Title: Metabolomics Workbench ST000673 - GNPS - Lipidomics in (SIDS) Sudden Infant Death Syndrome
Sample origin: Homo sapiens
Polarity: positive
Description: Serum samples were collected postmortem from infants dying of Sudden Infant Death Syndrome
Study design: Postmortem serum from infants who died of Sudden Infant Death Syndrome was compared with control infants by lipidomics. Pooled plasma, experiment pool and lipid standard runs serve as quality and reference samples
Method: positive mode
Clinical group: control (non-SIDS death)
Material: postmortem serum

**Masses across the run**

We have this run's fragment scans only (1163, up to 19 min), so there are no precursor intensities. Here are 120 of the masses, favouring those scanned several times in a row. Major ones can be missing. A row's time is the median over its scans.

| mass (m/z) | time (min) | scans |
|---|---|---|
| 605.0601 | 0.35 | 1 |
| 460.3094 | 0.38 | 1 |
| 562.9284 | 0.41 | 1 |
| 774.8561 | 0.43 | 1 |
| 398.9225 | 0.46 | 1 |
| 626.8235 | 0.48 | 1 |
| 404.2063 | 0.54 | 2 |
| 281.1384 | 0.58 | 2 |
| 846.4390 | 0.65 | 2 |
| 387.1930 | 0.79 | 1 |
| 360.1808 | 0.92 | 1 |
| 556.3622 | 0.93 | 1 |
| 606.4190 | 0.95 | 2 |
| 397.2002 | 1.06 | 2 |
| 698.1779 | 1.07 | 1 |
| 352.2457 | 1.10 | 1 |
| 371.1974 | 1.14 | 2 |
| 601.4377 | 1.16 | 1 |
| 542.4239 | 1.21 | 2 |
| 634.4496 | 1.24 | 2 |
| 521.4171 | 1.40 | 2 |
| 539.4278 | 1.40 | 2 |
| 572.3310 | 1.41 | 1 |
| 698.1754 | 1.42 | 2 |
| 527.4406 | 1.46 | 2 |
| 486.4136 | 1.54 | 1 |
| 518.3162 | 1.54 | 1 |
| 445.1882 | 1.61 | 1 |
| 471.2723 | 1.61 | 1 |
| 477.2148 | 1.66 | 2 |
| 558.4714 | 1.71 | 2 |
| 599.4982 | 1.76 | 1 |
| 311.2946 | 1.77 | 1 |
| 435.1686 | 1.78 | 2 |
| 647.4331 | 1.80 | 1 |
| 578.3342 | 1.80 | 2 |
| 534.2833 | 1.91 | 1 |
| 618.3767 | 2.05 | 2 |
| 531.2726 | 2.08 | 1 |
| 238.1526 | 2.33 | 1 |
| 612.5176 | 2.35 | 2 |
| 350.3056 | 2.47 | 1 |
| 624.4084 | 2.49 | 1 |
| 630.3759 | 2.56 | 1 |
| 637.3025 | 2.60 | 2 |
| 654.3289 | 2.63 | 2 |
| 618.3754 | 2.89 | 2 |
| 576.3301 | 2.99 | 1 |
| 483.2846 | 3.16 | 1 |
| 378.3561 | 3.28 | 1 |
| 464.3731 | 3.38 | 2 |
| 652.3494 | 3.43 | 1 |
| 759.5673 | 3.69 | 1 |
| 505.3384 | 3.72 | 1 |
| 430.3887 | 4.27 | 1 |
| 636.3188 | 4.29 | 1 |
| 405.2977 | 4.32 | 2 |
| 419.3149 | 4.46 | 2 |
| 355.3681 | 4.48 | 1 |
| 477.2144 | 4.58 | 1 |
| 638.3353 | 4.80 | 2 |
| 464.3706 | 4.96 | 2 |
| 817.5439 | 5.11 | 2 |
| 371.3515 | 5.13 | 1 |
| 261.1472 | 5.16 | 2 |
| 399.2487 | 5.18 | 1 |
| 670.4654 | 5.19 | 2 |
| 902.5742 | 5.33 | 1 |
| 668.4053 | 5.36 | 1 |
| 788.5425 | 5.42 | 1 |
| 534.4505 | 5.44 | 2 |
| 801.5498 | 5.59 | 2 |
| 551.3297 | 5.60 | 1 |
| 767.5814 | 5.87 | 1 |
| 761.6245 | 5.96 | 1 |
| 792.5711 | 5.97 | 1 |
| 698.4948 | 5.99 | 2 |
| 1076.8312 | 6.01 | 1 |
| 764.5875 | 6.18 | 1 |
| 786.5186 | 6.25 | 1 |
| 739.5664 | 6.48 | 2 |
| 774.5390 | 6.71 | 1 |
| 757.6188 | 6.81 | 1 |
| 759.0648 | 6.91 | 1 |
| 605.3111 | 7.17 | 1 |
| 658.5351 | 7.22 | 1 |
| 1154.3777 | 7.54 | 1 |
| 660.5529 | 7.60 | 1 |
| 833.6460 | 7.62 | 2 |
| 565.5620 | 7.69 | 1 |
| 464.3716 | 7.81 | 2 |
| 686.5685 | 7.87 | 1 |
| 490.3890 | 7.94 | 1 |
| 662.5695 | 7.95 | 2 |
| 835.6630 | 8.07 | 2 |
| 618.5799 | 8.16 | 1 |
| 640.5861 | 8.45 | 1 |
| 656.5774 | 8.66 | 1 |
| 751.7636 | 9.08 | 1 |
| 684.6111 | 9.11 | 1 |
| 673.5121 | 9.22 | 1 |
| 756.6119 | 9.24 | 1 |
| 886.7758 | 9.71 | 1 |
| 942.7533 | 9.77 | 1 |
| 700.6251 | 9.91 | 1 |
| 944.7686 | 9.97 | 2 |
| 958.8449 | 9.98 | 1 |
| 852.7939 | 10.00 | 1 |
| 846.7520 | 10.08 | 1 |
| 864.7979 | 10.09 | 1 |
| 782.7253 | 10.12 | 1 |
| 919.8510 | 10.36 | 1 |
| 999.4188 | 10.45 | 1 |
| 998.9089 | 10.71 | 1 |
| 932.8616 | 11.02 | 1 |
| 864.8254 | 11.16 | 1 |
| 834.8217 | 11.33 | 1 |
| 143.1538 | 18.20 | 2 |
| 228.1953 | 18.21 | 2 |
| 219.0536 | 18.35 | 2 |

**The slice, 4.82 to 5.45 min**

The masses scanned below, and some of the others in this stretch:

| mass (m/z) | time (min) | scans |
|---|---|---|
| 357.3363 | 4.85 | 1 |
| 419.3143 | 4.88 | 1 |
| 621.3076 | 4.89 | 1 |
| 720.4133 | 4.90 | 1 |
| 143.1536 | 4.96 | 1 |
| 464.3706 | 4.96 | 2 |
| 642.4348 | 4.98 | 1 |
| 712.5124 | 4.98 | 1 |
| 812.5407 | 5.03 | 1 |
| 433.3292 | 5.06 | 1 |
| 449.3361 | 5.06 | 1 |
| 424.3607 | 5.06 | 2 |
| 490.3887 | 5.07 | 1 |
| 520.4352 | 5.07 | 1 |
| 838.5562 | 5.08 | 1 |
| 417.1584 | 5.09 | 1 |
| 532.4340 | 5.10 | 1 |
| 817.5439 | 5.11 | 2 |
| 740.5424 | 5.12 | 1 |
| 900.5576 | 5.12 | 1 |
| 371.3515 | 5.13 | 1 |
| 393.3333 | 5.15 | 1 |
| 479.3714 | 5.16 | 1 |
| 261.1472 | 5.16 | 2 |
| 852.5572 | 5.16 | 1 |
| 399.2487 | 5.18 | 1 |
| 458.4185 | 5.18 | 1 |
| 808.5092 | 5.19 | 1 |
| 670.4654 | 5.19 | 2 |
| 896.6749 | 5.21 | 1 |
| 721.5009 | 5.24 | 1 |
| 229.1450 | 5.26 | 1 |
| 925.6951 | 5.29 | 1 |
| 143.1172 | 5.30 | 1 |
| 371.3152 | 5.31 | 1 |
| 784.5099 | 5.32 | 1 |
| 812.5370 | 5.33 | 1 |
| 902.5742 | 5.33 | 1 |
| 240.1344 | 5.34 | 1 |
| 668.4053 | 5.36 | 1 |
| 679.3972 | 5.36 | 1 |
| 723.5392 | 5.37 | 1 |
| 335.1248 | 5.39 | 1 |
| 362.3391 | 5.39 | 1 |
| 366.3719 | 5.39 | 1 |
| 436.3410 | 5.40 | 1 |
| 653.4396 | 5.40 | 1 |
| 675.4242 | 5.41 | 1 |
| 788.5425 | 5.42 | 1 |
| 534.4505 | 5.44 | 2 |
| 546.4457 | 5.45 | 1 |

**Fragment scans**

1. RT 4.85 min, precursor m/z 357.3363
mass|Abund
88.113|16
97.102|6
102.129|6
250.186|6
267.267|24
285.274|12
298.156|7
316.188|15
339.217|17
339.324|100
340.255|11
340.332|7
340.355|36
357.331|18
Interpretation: Best ion formula, uncertain: C22H45O3+. This scan alone may not settle the call.
Fragment ions:
- 97.102 C7H13+
- 267.267 C18H35O+ loss of C4H10O2
- 339.324 C22H43O2+ loss of H2O

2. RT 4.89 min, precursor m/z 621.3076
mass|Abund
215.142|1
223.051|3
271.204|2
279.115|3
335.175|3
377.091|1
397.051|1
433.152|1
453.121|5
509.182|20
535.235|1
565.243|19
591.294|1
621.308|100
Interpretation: Ion C33H51O7P2+, likely [M+H]+ of C33H50O7P2; structure open. Likely class: Benzene and substituted derivatives.
Fragment ions:
- 215.142 C15H19O+
- 271.204 C19H27O+
- 377.091 C15H23O7P2+
- 453.121 C21H27O7P2+ loss of C12H24
- 509.182 C25H35O7P2+ loss of C8H16
- 535.235 C28H41O6P2+ loss of C5H10O
- 565.243 C29H43O7P2+ loss of C4H8
- 621.308 precursor

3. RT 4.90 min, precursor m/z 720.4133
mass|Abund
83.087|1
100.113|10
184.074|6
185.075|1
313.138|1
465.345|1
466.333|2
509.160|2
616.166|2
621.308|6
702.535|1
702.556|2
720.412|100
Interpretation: Low-mass fragments fit 100.113 C6H14N+, 83.087 C6H11+.

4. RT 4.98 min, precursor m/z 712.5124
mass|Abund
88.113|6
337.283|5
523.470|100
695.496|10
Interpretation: Lipid: PG 30:0 (C36H71O10P, [M+NH4]+).
Fragment ions:
- 88.113 C5H14N+
- 523.470 C33H63O4+

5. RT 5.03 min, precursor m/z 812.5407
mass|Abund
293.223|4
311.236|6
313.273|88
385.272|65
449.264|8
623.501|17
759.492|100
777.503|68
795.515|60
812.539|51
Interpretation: Ion formula C44H79NO10P+; adduct and structure open.
Fragment ions:
- 293.223 C15H34O3P+
- 313.273 C19H37O3+
- 449.264 C22H42O7P+
- 759.492 C44H72O8P+ loss of 2 H2O + NH3
- 777.503 C44H74O9P+ loss of H2O + NH3
- 795.515 C44H76O10P+ loss of NH3
- 812.539 precursor

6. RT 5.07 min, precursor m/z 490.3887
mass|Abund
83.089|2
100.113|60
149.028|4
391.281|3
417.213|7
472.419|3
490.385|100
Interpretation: Ion C30H52NO4+, likely [M+H]+ of C30H51NO4; structure open. This scan alone may not settle the call.
Fragment ions:
- 100.113 C6H14N+
- 391.281 C24H39O4+ loss of C6H13N
- 490.385 precursor

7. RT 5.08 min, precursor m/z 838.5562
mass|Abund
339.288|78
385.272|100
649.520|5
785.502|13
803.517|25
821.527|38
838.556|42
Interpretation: Best ion formula, uncertain: C46H81NO10P+.
Fragment ions:
- 339.288 C21H39O3+
- 803.517 C46H76O9P+ loss of H2O + NH3
- 821.527 C46H78O10P+ loss of NH3
- 838.556 precursor

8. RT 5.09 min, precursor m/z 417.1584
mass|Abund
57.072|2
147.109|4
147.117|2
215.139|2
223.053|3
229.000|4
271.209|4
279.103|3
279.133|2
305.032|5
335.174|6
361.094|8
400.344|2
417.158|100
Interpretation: Best ion formula, uncertain: C19H31O6P2+. This scan alone may not settle the call.

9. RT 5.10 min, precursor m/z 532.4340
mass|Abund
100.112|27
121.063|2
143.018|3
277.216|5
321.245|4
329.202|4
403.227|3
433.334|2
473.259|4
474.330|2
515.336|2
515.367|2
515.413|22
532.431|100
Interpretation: Ranked ion formulas (unconfirmed): C33H58NO4+, score 0.55. Assuming C33H58NO4+: assigned ions: 515.413 C33H55O4+, 277.216 C18H29O2+, 100.112 C6H14N+.

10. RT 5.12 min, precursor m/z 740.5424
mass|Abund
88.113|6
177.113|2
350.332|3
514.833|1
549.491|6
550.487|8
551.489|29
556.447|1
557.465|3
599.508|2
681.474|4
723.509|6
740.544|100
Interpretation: Ranked ion formulas (unconfirmed): C45H74NO7+, score 0.36. Precursor loses C3H9N to 681.474. Low-mass fragments fit 88.113 C5H14N+.

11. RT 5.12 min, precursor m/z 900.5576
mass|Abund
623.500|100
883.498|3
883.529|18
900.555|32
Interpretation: Fragments are those of a phosphatidylinositol. Mass fits PI 38:6, C47H79O13P, as [M+NH4]+.
Fragment ions:
- 883.529 C47H80O13P+ loss of NH3
- 900.555 precursor

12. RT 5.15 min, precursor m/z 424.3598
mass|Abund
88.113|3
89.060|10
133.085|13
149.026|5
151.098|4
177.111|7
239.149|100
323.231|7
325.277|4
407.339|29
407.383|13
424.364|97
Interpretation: Laureth-5, CCCCCCCCCCCCOCCOCCOCCOCCOCCO or a close isomer (C22H46O6, [M+NH4]+).
Fragment ions:
- 239.149 C10H23O6+ loss of C12H27N
- 407.339 C22H47O6+ loss of NH3
- 424.364 precursor
Ranked candidates for C22H46O6 [M+NH4]+:
- Laureth-5, CCCCCCCCCCCCOCCOCCOCCOCCOCCO (0.38)
- CCCCCCCCCCC(C)OCCOCCOCCOCCOCCO (0.04)
- not listed (0.58)

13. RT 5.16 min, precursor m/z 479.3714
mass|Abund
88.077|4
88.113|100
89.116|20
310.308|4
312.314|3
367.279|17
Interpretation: Best ion formula, uncertain: C27H52NaO5+. Another ion of the same compound would help confirm this.

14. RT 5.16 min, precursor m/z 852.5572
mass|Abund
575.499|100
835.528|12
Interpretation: Ion C43H83NO13P+, likely [M+NH4]+ of C43H79O13P; structure open. Likely class: Glycerophospholipids.
Fragment ions:
- 835.528 C43H80O13P+ loss of NH3

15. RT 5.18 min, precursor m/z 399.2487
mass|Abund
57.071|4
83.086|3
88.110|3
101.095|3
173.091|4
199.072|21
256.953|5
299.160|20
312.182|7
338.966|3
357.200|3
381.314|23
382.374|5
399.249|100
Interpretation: Ion formula C18H40O7P+; adduct and structure open.

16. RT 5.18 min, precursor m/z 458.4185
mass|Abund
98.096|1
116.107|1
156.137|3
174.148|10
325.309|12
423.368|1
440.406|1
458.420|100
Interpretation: Ion C27H56NO4+, likely [M+H]+ of C27H55NO4; structure open. Likely class: Fatty Acyls. This scan alone may not settle the call.
Fragment ions:
- 98.096 C6H12N+
- 116.107 C6H14NO+
- 156.137 C9H18NO+
- 174.148 C9H20NO2+
- 325.309 C21H41O2+ loss of C6H15NO2
- 458.420 precursor

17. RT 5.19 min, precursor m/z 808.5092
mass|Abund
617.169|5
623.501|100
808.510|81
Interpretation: [M+H]+ of PS 38:6, C44H74NO10P (rule-based lipid annotation).

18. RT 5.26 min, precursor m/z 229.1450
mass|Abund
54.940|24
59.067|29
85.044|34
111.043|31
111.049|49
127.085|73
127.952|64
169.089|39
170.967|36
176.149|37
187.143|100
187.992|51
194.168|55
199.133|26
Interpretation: Unassigned.

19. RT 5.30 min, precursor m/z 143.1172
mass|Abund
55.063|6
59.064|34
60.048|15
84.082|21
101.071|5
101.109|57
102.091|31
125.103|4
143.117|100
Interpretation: Ion formula C7H15N2O+; adduct and structure open.

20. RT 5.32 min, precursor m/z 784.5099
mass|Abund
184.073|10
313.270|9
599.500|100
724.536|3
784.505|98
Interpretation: Level 3: PS 36:4 | C42H74NO10P | [M+H]+.
Fragment ions:
- 599.500 C39H67O4+ loss of C3H8NO6P
- 784.505 precursor

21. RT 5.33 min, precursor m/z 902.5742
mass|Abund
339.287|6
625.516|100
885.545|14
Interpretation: Ion C47H85NO13P+, likely [M+NH4]+ of C47H81O13P; structure open.
Fragment ions:
- 339.287 C21H39O3+
- 885.545 C47H82O13P+ loss of NH3

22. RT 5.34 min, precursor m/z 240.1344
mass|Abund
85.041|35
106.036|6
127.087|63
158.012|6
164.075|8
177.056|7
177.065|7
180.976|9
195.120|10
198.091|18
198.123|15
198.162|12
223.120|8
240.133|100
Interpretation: Ranked ion formulas (unconfirmed): C11H18N3O3+, score 0.10. Low-mass fragments fit 85.041 C3H5N2O+.

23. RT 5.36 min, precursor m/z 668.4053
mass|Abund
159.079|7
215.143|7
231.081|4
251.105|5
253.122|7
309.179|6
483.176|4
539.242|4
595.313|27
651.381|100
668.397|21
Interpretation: Ranked ion formulas (unconfirmed): C41H54N3O5+, score 0.12. Precursor loses NH3 to 651.381.

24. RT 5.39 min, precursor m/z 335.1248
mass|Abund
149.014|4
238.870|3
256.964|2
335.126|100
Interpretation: Ion formula C19H20NaO4+; adduct and structure open. Another ion of the same compound would help confirm this.

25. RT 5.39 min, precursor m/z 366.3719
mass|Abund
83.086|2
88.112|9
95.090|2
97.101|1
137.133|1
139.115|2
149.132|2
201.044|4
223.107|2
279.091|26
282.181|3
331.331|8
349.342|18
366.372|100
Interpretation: Best ion formula, uncertain: C24H48NO+. The call may need more than this one scan.

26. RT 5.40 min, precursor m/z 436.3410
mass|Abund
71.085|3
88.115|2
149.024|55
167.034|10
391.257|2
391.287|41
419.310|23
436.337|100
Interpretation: Precursor loses C2H7N to 391.287. Low-mass fragments fit 71.085 C5H11+.

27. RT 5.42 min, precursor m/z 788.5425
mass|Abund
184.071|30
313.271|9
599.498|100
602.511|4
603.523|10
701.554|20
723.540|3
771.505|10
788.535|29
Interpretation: Lipid: PG 36:4 (C42H75O10P, [M+NH4]+).

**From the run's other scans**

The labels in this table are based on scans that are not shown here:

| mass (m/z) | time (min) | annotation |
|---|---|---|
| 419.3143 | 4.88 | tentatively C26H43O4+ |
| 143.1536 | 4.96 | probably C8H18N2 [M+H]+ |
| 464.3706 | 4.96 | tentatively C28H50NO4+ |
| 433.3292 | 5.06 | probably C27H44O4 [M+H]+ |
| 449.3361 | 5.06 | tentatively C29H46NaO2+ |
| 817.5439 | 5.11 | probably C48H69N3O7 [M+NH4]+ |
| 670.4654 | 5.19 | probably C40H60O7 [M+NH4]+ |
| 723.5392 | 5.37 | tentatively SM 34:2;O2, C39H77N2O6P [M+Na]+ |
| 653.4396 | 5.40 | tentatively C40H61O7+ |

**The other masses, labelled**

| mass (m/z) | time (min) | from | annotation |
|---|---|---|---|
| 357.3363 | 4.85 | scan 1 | tentatively C22H45O3+ |
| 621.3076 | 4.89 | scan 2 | probably C33H50O7P2 [M+H]+ |
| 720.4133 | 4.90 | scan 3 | unknown |
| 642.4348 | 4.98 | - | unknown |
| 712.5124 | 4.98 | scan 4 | PG 30:0 or its isomer BMP, C36H71O10P [M+NH4]+ |
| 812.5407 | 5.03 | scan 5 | C44H79NO10P+ |
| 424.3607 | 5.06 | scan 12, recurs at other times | Laureth-5 or an isomer, C22H46O6 [M+NH4]+, usually a lab contaminant (perhaps background, or a peak's tail) |
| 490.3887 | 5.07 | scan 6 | probably C30H51NO4 [M+H]+ |
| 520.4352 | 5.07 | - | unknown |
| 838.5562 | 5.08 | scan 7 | tentatively C46H81NO10P+ |
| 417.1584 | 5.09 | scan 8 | tentatively C19H31O6P2+ |
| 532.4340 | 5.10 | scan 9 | unknown |
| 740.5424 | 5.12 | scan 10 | unknown |
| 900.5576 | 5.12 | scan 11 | PI 38:6, C47H79O13P [M+NH4]+ |
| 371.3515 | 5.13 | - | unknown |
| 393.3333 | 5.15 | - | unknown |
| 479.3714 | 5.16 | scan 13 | tentatively C27H52NaO5+ |
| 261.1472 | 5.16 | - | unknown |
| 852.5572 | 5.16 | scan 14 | probably C43H79O13P [M+NH4]+ |
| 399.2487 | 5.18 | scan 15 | probably C18H40O7P+ |
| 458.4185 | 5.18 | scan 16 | probably C27H55NO4 [M+H]+ |
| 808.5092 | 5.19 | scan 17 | PS 38:6, C44H74NO10P [M+H]+ |
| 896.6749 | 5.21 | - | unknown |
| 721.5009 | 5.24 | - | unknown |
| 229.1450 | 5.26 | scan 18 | unknown |
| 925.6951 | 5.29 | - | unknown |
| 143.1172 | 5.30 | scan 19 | probably C7H15N2O+ |
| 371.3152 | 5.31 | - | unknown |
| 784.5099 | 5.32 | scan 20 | PS 36:4, C42H74NO10P [M+H]+ |
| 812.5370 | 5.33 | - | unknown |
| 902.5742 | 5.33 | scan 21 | probably C47H81O13P [M+NH4]+ |
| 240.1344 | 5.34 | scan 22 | unknown |
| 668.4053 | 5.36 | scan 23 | unknown |
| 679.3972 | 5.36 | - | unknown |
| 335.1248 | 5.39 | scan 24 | probably C19H20NaO4+ |
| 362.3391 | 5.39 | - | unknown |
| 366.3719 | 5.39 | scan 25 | tentatively C24H48NO+ |
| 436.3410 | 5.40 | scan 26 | unknown |
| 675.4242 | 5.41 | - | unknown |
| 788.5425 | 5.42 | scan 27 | PG 36:4 or its isomer BMP, C42H75O10P [M+NH4]+ |
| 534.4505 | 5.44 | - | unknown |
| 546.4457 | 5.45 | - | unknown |